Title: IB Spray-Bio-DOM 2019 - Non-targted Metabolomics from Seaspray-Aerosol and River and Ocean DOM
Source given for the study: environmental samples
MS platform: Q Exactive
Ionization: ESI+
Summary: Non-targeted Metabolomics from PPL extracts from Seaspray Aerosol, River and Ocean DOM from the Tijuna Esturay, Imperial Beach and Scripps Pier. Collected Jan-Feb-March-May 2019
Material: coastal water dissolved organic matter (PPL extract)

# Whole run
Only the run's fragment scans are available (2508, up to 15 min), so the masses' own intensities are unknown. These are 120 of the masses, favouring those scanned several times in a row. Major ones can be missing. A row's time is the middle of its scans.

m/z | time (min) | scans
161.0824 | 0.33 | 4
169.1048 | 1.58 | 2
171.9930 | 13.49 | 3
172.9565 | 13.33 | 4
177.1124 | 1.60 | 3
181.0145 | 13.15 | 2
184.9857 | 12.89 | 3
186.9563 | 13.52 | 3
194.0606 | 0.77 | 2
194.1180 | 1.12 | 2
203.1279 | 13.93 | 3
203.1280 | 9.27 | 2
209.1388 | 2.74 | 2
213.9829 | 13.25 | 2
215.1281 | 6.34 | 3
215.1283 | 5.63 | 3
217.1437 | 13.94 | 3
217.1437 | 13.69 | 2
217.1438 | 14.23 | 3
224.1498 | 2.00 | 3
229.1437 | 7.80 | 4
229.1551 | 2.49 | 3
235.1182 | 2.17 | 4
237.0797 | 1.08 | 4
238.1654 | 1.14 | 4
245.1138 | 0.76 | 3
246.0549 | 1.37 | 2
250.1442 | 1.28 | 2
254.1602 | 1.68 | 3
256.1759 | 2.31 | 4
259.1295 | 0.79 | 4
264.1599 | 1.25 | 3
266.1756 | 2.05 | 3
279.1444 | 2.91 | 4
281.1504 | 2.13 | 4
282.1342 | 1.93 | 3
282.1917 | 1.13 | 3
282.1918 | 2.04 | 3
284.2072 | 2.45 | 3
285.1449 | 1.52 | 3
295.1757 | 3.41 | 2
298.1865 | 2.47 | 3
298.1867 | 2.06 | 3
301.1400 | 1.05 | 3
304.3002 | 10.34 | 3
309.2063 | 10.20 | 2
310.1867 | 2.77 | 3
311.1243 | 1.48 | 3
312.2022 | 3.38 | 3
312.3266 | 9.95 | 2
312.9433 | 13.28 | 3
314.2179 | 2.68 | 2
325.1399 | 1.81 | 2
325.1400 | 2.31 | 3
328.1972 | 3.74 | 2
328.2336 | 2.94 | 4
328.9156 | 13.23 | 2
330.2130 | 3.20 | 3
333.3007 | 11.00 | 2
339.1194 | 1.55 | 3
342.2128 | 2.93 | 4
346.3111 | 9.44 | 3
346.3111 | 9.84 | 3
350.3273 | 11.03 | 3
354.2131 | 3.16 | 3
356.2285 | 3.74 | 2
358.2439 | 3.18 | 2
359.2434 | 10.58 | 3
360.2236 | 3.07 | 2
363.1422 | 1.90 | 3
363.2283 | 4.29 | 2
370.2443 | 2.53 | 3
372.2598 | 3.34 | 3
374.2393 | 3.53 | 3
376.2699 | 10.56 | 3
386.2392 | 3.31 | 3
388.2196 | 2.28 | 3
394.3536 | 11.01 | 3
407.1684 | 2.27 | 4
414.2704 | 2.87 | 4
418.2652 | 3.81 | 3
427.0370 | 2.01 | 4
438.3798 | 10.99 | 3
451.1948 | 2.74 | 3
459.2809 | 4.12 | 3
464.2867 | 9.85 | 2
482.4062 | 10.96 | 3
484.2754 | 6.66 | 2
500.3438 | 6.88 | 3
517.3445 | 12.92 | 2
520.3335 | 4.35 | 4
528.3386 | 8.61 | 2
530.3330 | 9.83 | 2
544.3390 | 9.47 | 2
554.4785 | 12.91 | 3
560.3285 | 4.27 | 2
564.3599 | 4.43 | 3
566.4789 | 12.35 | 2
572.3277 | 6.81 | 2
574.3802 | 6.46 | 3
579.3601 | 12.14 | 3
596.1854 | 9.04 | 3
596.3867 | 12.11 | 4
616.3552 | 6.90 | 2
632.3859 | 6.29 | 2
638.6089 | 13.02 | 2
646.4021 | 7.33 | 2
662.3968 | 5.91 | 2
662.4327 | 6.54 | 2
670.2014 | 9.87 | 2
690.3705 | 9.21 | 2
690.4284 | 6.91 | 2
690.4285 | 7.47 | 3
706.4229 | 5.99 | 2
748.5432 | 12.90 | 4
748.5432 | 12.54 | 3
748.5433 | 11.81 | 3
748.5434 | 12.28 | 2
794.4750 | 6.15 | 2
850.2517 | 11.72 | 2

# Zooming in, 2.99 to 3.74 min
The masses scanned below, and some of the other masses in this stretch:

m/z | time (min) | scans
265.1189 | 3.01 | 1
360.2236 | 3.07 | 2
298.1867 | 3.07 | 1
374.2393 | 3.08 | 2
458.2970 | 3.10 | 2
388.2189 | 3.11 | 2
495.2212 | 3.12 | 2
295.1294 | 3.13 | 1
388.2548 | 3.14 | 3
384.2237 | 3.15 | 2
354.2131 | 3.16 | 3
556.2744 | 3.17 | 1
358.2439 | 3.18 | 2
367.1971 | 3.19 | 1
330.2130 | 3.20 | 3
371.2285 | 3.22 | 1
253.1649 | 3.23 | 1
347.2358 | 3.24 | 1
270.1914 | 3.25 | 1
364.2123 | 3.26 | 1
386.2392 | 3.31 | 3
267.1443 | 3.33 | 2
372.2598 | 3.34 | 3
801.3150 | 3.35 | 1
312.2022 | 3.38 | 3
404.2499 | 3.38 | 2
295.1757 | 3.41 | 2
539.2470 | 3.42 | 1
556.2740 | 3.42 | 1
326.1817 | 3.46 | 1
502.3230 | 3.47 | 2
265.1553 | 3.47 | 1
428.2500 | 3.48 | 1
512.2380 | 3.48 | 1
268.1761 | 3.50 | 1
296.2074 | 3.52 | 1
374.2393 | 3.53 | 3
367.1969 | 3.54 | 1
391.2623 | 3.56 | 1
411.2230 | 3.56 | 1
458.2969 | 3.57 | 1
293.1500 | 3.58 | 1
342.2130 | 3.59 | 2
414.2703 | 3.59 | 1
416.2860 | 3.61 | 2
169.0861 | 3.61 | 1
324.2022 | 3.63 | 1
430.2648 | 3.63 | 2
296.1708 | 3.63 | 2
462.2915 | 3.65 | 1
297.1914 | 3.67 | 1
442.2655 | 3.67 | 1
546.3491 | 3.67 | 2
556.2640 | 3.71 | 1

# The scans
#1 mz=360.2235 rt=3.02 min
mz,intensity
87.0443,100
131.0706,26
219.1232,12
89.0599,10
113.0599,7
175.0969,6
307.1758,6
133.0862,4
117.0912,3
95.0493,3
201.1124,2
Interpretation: Ion formula probably C14H34NO9+. Another ion of the same compound would help confirm this.
Annotated peaks: 87.0443 = C4H7O2+; 89.0599 = C4H9O2+; 113.0599 = C6H9O2+; 131.0706 = C6H11O3+; 175.0969 = C8H15O4+; 307.1758 = C14H27O7+ loss of 2 H2O + NH3

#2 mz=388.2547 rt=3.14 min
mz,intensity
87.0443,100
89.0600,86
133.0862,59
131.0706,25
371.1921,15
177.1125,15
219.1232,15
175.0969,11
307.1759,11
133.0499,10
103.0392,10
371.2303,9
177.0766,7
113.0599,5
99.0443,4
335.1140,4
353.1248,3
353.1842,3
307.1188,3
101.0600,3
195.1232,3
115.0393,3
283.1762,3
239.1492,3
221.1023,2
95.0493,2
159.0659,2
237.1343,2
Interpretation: Tentatively COC(COCCOCCOCCOCCOCCOCCO)OC or a related isomer (C16H34O9, [M+NH4]+). Class: Organooxygen compounds.
Annotated peaks: 87.0443 = C4H7O2+; 89.0600 = C4H9O2+; 103.0392 = C4H7O3+; 113.0599 = C6H9O2+; 131.0706 = C6H11O3+; 133.0499 = C5H9O4+; 175.0969 = C8H15O4+; 177.0766 = C7H13O5+; 177.1125 = C8H17O4+; 307.1759 = C14H27O7+

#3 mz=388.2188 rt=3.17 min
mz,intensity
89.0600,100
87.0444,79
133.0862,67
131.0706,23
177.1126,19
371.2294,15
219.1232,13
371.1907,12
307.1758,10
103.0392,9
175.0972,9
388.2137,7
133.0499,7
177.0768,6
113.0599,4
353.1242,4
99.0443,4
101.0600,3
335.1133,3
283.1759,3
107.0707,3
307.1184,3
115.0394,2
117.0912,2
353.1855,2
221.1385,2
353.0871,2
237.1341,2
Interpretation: Ion formula probably C15H34NO10+.
Annotated peaks: 87.0444 = C4H7O2+; 89.0600 = C4H9O2+; 103.0392 = C4H7O3+; 113.0599 = C6H9O2+; 131.0706 = C6H11O3+; 133.0499 = C5H9O4+; 175.0972 = C8H15O4+; 177.0768 = C7H13O5+; 177.1126 = C8H17O4+; 307.1758 = C14H27O7+

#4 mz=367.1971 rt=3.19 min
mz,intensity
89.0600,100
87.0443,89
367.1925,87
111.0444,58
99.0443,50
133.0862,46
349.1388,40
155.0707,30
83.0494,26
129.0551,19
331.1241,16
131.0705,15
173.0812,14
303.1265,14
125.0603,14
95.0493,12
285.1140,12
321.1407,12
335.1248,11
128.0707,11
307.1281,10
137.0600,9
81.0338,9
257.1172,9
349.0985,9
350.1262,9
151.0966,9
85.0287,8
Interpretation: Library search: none. No confident formula. Small ions: 173.0812 C8H13O4+, 155.0707 C8H11O3+, 151.0966 C6H15O4+, 137.0600 C8H9O2+, 131.0705 C6H11O3+, 129.0551 C6H9O3+, 128.0707 C6H10NO2+, 125.0603 C7H9O2+, 111.0444 C6H7O2+, 99.0443 C5H7O2+, 95.0493 C6H7O+, 89.0600 C4H9O2+, 87.0443 C4H7O2+, 85.0287 C4H5O2+, 83.0494 C5H7O+, 81.0338 C5H5O+.

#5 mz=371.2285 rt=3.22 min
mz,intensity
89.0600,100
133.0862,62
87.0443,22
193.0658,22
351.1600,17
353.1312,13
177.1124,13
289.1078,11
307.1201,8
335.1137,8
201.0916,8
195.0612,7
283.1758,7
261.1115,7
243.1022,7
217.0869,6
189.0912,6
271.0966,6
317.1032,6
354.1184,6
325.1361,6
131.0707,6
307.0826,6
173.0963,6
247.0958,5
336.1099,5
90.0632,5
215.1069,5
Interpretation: Ion formula probably C16H35O9+. Another ion of the same compound would help confirm this.
Annotated peaks: 87.0443 = C4H7O2+; 89.0600 = C4H9O2+; 131.0707 = C6H11O3+; 173.0963 = C12H13O+; 177.1124 = C8H17O4+; 189.0912 = C12H13O2+; 201.0916 = C13H13O2+; 283.1758 = C12H27O7+ loss of C4H8O2

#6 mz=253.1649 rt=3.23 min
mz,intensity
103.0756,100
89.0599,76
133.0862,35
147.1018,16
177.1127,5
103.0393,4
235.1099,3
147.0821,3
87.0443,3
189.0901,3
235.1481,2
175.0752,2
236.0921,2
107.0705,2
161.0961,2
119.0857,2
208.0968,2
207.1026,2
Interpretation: Tentatively 2,5,8,11,14-Pentaoxahexadecan-16-ol, COCCOCCOCCOCCOCCO or a related isomer (C11H24O6, [M+H]+). Class: Organooxygen compounds.
Annotated peaks: 89.0599 = C4H9O2+; 103.0756 = C5H11O2+; 147.1018 = C7H15O3+; 177.1127 = C8H17O4+ loss of C3H8O2
Candidates for C11H24O6 [M+H]+, with the chance of each: 22% 2,5,8,11,14-Pentaoxahexadecan-16-ol, COCCOCCOCCOCCOCCO; 78% not listed

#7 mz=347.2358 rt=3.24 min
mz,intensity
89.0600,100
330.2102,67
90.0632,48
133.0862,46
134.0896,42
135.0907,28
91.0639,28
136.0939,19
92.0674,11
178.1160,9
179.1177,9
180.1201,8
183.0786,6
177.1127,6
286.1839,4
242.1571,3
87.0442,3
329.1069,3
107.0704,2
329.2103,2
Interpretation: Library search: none. No confident formula. Losses from the precursor: NH3 to 330.2102. Small ions: 89.0600 C4H9O2+.

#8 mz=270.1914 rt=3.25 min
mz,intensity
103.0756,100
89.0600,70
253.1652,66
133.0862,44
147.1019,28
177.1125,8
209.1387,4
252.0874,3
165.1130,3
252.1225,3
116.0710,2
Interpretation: Appears at about the same time as scan 6, and together they fit one molecule, C11H24O6, as [M+H]+ there and [M+NH4]+ here. 2,5,8,11,14-Pentaoxahexadecan-16-ol, COCCOCCOCCOCCOCCO; C11H24O6, [M+NH4]+. No standard was run. Class: Organooxygen compounds.
Annotated peaks: 89.0600 = C4H9O2+; 103.0756 = C5H11O2+ (piece *CCOCCOC); 147.1019 = C7H15O3+ (piece *CCOCCOCCOC); 177.1125 = C8H17O4+; 253.1652 = C11H25O6+ loss of NH3
Candidates for C11H24O6 [M+NH4]+, with the chance of each: 95% 2,5,8,11,14-Pentaoxahexadecan-16-ol, COCCOCCOCCOCCOCCO; 5% not listed

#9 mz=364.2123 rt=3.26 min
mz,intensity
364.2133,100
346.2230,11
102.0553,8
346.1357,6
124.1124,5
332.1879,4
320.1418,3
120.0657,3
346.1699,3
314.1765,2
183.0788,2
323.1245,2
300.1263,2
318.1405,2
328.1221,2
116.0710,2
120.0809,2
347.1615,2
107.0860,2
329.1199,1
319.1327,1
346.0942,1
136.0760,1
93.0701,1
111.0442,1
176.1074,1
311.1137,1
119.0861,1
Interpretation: Ion formula probably C20H30NO5+.

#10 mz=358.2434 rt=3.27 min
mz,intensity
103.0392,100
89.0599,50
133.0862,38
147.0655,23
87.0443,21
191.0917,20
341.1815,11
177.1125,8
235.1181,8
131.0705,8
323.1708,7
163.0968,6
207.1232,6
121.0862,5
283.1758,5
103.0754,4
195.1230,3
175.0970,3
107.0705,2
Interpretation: Ion formula probably C15H36NO8+.
Annotated peaks: 87.0443 = C4H7O2+; 89.0599 = C4H9O2+; 103.0392 = C4H7O3+; 121.0862 = C5H13O3+; 131.0705 = C6H11O3+; 147.0655 = C6H11O4+; 163.0968 = C7H15O4+; 177.1125 = C8H17O4+; 191.0917 = C8H15O5+; 283.1758 = C12H27O7+ loss of C3H9NO

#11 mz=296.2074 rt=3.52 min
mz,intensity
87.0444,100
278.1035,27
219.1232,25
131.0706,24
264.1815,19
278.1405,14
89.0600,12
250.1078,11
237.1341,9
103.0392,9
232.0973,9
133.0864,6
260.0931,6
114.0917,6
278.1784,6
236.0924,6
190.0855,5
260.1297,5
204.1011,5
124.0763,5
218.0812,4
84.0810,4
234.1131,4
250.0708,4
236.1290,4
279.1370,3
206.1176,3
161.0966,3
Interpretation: Ion formula probably C13H30NO6+.
Annotated peaks: 87.0444 = C4H7O2+; 89.0600 = C4H9O2+; 103.0392 = C4H7O3+; 131.0706 = C6H11O3+; 219.1232 = C10H19O5+; 237.1341 = C10H21O6+ loss of C3H9N; 264.1815 = C12H26NO5+ loss of CH4O

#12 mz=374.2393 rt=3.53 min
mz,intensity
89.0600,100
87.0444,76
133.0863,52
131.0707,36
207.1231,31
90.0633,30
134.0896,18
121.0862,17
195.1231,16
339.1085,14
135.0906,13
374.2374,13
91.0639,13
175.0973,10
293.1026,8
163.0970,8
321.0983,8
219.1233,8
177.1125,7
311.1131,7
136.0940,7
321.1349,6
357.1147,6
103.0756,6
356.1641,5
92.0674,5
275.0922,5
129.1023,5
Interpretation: C15H36NO9+; most likely C15H32O9 as [M+NH4]+. No structure assigned. Class: Organooxygen compounds. A better scan would help confirm this.
Annotated peaks: 87.0444 = C4H7O2+; 89.0600 = C4H9O2+; 103.0756 = C5H11O2+; 121.0862 = C5H13O3+; 131.0707 = C6H11O3+; 163.0970 = C7H15O4+; 175.0973 = C8H15O4+; 177.1125 = C8H17O4+; 195.1231 = C8H19O5+; 374.2374 = C15H36NO9+ (precursor)
Candidates for C15H32O9 [M+NH4]+, with the chance of each: 13% OCCOCCOCCOCCOCCOCCOCC(O)CO; 87% not listed

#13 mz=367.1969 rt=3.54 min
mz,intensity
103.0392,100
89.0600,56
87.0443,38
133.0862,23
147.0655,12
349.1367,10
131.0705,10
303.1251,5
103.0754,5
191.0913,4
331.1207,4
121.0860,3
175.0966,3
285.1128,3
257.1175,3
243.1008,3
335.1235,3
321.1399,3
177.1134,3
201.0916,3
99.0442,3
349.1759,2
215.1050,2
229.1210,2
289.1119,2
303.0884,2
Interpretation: Ion formula C16H31O9+; adduct and structure open.
Annotated peaks: 87.0443 = C4H7O2+; 89.0600 = C4H9O2+; 103.0392 = C4H7O3+; 103.0754 = C5H11O2+; 131.0705 = C6H11O3+; 147.0655 = C6H11O4+; 191.0913 = C8H15O5+

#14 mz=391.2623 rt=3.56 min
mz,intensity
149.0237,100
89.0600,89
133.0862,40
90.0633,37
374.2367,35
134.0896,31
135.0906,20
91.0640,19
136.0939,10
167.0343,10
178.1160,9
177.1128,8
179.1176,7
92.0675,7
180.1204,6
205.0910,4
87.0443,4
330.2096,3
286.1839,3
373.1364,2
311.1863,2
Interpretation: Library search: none. Tentative formulas, best first: C19H39N2O4S+ 0.60. If right, neutral C19H38N2O4S, [M+H]+. Assuming C19H39N2O4S+: fragments: 374.2367 C19H36NO4S+, 179.1176 C10H15N2O+, 167.0343 C8H7O4+, 149.0237 C8H5O3+. Losses from the precursor: NH3 to 374.2367.

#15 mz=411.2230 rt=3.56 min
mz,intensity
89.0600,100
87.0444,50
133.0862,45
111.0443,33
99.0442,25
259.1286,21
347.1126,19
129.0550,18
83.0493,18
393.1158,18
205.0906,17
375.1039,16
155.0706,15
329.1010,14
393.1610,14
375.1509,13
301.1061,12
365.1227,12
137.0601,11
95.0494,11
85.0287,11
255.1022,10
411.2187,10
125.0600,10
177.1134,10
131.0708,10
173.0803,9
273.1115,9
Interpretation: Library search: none. Tentative formulas, best first: C18H35O10+ 0.28. Small ions: 155.0706 C8H11O3+, 137.0601 C8H9O2+, 131.0708 C6H11O3+, 129.0550 C6H9O3+, 125.0600 C7H9O2+, 111.0443 C6H7O2+, 99.0442 C5H7O2+, 95.0494 C6H7O+, 89.0600 C4H9O2+, 87.0444 C4H7O2+, 85.0287 C4H5O2+, 83.0493 C5H7O+.

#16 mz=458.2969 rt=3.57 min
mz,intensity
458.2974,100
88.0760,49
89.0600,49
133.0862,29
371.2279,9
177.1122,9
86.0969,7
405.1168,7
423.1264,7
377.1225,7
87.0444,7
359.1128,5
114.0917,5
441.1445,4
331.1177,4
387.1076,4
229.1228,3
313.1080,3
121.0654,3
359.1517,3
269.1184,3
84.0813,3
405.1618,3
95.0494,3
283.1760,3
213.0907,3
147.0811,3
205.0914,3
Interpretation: C20H44NO10+; most likely C20H43NO10 as [M+H]+. No structure assigned.
Annotated peaks: 84.0813 = C5H10N+; 86.0969 = C5H12N+; 87.0444 = C4H7O2+; 88.0760 = C4H10NO+; 89.0600 = C4H9O2+; 95.0494 = C6H7O+; 114.0917 = C6H12NO+; 121.0654 = C8H9O+; 147.0811 = C10H11O+; 177.1122 = C8H17O4+; 213.0907 = C14H13O2+; 229.1228 = C15H17O2+; 283.1760 = C12H27O7+; 371.2279 = C16H35O9+ loss of C4H9NO; 458.2974 = C20H44NO10+ (precursor)

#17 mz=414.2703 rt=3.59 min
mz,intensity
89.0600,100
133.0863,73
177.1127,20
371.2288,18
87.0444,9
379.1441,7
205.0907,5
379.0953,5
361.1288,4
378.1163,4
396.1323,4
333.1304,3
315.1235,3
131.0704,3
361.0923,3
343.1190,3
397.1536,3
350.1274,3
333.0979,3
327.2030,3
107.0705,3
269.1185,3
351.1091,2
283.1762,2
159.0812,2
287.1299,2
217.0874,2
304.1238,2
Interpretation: C18H40NO9+; most likely C18H36O9 as [M+NH4]+. No structure assigned.
Annotated peaks: 87.0444 = C4H7O2+; 89.0600 = C4H9O2+; 177.1127 = C8H17O4+; 371.2288 = C16H35O9+ loss of C2H5N
Candidates, with the chance of each: 7% C=COCCOCCOCCOCCOCCOCCOCCOCCO as [M+NH4]+; 5% NCCOCCOCCOCCOCCOCCOCCOCCOCCO as [M+H]+; 88% not listed

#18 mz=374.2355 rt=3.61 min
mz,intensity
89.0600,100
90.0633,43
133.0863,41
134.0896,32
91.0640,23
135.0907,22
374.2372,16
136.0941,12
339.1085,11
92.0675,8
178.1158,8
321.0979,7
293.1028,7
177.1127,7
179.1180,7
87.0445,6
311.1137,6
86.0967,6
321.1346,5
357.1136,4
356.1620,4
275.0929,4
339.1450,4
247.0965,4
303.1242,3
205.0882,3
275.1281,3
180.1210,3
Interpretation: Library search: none. No confident formula. Small ions: 89.0600 C4H9O2+, 87.0445 C4H7O2+, 86.0967 C5H12N+.

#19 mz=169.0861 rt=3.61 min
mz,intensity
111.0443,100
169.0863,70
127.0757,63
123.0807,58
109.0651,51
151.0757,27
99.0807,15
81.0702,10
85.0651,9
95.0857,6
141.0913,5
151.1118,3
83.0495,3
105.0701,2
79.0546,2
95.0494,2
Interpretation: Ion formula C9H13O3+; adduct and structure open.
Annotated peaks: 81.0702 = C6H9+ loss of C3H4O3; 85.0651 = C5H9O+ loss of C4H4O2; 95.0857 = C7H11+ loss of C2H2O3; 99.0807 = C6H11O+ loss of C3H2O2; 109.0651 = C7H9O+ loss of C2H4O2; 111.0443 = C6H7O2+ loss of C3H6O; 123.0807 = C8H11O+ loss of CH2O2; 127.0757 = C7H11O2+ loss of C2H2O; 141.0913 = C8H13O2+ loss of CO; 151.0757 = C9H11O2+ loss of H2O; 169.0863 = C9H13O3+ (precursor)
Candidates for C9H12O3 [M+H]+, with the chance of each: 16% 3-methyl-2-(3-oxobutyl)-2H-furan-5-one, CC(=O)CCC1OC(=O)C=C1C; 4% Epoxyoxophorone, CC1(C)CC(=O)C2OC2(C)C1=O; 3% 2-(3-oxobutyl)cyclopentane-1,3-dione, CC(=O)CCC1C(=O)CCC1=O; 3% CC(=O)CCC1=C(C)COC1=O (in silico); 74% not listed

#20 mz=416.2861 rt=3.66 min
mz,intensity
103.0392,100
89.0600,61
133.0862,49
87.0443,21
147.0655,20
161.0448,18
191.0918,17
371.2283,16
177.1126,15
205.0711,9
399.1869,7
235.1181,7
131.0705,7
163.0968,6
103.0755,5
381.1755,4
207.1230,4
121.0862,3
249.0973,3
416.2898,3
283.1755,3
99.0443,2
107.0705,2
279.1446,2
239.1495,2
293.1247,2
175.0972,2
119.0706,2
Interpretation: C18H42NO9+; most likely C18H38O9 as [M+NH4]+. No structure assigned. Class: Organooxygen compounds.
Annotated peaks: 87.0443 = C4H7O2+; 89.0600 = C4H9O2+; 103.0392 = C4H7O3+; 103.0755 = C5H11O2+; 131.0705 = C6H11O3+; 147.0655 = C6H11O4+; 161.0448 = C6H9O5+; 163.0968 = C7H15O4+; 177.1126 = C8H17O4+; 191.0918 = C8H15O5+; 205.0711 = C8H13O6+; 207.1230 = C9H19O5+; 371.2283 = C16H35O9+ loss of C2H7N; 416.2898 = C18H42NO9+ (precursor)

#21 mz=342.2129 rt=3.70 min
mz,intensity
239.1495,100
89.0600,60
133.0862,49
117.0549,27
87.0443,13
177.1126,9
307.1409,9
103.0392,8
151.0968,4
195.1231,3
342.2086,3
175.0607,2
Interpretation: C14H32NO8+; most likely C14H28O8 as [M+NH4]+. No structure assigned.
Annotated peaks: 87.0443 = C4H7O2+; 89.0600 = C4H9O2+; 103.0392 = C4H7O3+; 117.0549 = C5H9O3+; 151.0968 = C6H15O4+; 177.1126 = C8H17O4+; 239.1495 = C10H23O6+
Candidates for C14H28O8 [M+NH4]+, with the chance of each: 5% COC(=O)CCOCCOCCOCCOCCOCCO; 4% CC(C)(OCCOCCOCCOCCOCCO)C(=O)O (in silico); 3% formylmethyl hexaethylene glycol, O=CCOCCOCCOCCOCCOCCOCCO; 88% not listed

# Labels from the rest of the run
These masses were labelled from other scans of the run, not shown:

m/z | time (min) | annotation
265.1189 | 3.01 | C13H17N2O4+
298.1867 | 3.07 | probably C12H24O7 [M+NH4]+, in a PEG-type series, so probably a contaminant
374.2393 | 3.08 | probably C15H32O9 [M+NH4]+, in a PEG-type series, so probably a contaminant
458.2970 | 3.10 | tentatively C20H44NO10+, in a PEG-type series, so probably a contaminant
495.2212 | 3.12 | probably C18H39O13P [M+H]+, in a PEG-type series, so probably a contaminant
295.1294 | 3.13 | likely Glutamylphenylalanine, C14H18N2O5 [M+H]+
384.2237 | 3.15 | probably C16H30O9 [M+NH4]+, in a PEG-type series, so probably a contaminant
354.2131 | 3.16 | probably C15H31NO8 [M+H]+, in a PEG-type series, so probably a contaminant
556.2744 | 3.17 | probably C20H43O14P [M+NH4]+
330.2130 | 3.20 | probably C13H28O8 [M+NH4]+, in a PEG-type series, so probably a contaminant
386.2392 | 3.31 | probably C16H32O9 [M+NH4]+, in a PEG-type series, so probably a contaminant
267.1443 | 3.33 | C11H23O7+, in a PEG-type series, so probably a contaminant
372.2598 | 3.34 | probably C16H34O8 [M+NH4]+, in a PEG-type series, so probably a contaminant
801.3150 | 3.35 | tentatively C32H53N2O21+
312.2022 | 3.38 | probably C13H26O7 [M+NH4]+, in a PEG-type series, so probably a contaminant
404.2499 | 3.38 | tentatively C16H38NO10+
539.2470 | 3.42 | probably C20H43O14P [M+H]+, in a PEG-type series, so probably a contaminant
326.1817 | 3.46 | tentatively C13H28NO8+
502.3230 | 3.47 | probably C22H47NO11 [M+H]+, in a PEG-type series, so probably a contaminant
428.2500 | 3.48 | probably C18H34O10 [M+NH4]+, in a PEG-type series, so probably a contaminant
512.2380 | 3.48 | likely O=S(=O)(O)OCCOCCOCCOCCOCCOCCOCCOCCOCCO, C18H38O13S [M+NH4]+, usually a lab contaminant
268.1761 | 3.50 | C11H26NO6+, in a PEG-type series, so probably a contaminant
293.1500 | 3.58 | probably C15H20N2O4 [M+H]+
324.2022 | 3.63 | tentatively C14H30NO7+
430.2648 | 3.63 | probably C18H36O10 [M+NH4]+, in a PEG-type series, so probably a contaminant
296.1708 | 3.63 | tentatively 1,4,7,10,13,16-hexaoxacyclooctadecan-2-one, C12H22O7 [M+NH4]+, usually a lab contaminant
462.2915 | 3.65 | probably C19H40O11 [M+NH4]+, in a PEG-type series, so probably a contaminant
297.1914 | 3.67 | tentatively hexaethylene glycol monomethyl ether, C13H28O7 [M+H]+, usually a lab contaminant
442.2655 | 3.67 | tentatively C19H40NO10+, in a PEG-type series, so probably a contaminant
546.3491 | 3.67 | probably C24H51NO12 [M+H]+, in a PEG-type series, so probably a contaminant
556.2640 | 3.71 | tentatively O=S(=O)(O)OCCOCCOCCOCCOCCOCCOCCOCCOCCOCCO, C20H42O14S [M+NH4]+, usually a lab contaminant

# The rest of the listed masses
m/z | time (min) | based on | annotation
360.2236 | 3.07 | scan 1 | tentatively C14H34NO9+
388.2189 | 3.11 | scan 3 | tentatively C15H34NO10+
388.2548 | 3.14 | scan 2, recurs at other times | tentatively COC(COCCOCCOCCOCCOCCOCCO)OC or an isomer, C16H34O9 [M+NH4]+, usually a lab contaminant (perhaps background, or a peak's tail)
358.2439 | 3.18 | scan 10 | tentatively C15H36NO8+, in a PEG-type series, so probably a contaminant
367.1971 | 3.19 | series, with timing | probably [M+H]+ of the molecule that gives 384.2237 (C16H30O9), in a PEG-type series, so probably a contaminant
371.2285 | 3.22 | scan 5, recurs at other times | tentatively C16H35O9+ (perhaps background, or a peak's tail)
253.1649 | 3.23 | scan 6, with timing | probably [M+H]+ of the molecule that gives 270.1914 (2,5,8,11,14-Pentaoxahexadecan-16-ol), usually a lab contaminant
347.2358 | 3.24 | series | probably an ethoxylated polymer, one of a series with steps of C2H4O
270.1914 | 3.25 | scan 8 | 2,5,8,11,14-Pentaoxahexadecan-16-ol, C11H24O6 [M+NH4]+, usually a lab contaminant
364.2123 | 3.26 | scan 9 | tentatively C20H30NO5+
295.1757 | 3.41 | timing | probably [M+H]+ of the molecule that gives 312.2022 (C13H26O7), in a PEG-type series, so probably a contaminant
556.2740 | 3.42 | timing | probably [M+NH4]+ of the molecule that gives 539.2470 (C20H43O14P), in a PEG-type series, so probably a contaminant
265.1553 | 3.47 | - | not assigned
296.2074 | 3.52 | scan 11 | tentatively C13H30NO6+
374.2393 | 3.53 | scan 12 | probably C15H32O9 [M+NH4]+, in a PEG-type series, so probably a contaminant
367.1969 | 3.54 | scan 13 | C16H31O9+, in a PEG-type series, so probably a contaminant
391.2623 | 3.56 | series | probably an ethoxylated polymer, one of a series with steps of C2H4O
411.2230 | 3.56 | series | probably an ethoxylated polymer, one of a series with steps of C2H4O
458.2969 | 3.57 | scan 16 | probably C20H43NO10 [M+H]+, in a PEG-type series, so probably a contaminant
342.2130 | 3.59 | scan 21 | probably C14H28O8 [M+NH4]+, in a PEG-type series, so probably a contaminant
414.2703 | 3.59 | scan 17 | probably C18H36O9 [M+NH4]+, in a PEG-type series, so probably a contaminant
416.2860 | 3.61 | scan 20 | probably C18H38O9 [M+NH4]+, in a PEG-type series, so probably a contaminant
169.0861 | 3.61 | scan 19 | C9H13O3+

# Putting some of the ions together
- At 3.15 min, 2 masses probably come from one molecule, C16H30O9, in a PEG-type series, so probably a contaminant: 384.2237 [M+NH4]+ and 367.1971 [M+H]+.
- At 3.25 min, 2 masses probably come from one molecule, 2,5,8,11,14-Pentaoxahexadecan-16-ol (C11H24O6), usually a lab contaminant: 270.1914 [M+NH4]+ and 253.1649 [M+H]+.
- At 3.38 min, 2 masses probably come from one molecule, C13H26O7, in a PEG-type series, so probably a contaminant: 312.2022 [M+NH4]+ and 295.1757 [M+H]+.
- At 3.42 min, 2 masses probably come from one molecule, C20H43O14P, in a PEG-type series, so probably a contaminant: 539.2470 [M+H]+ and 556.2740 [M+NH4]+.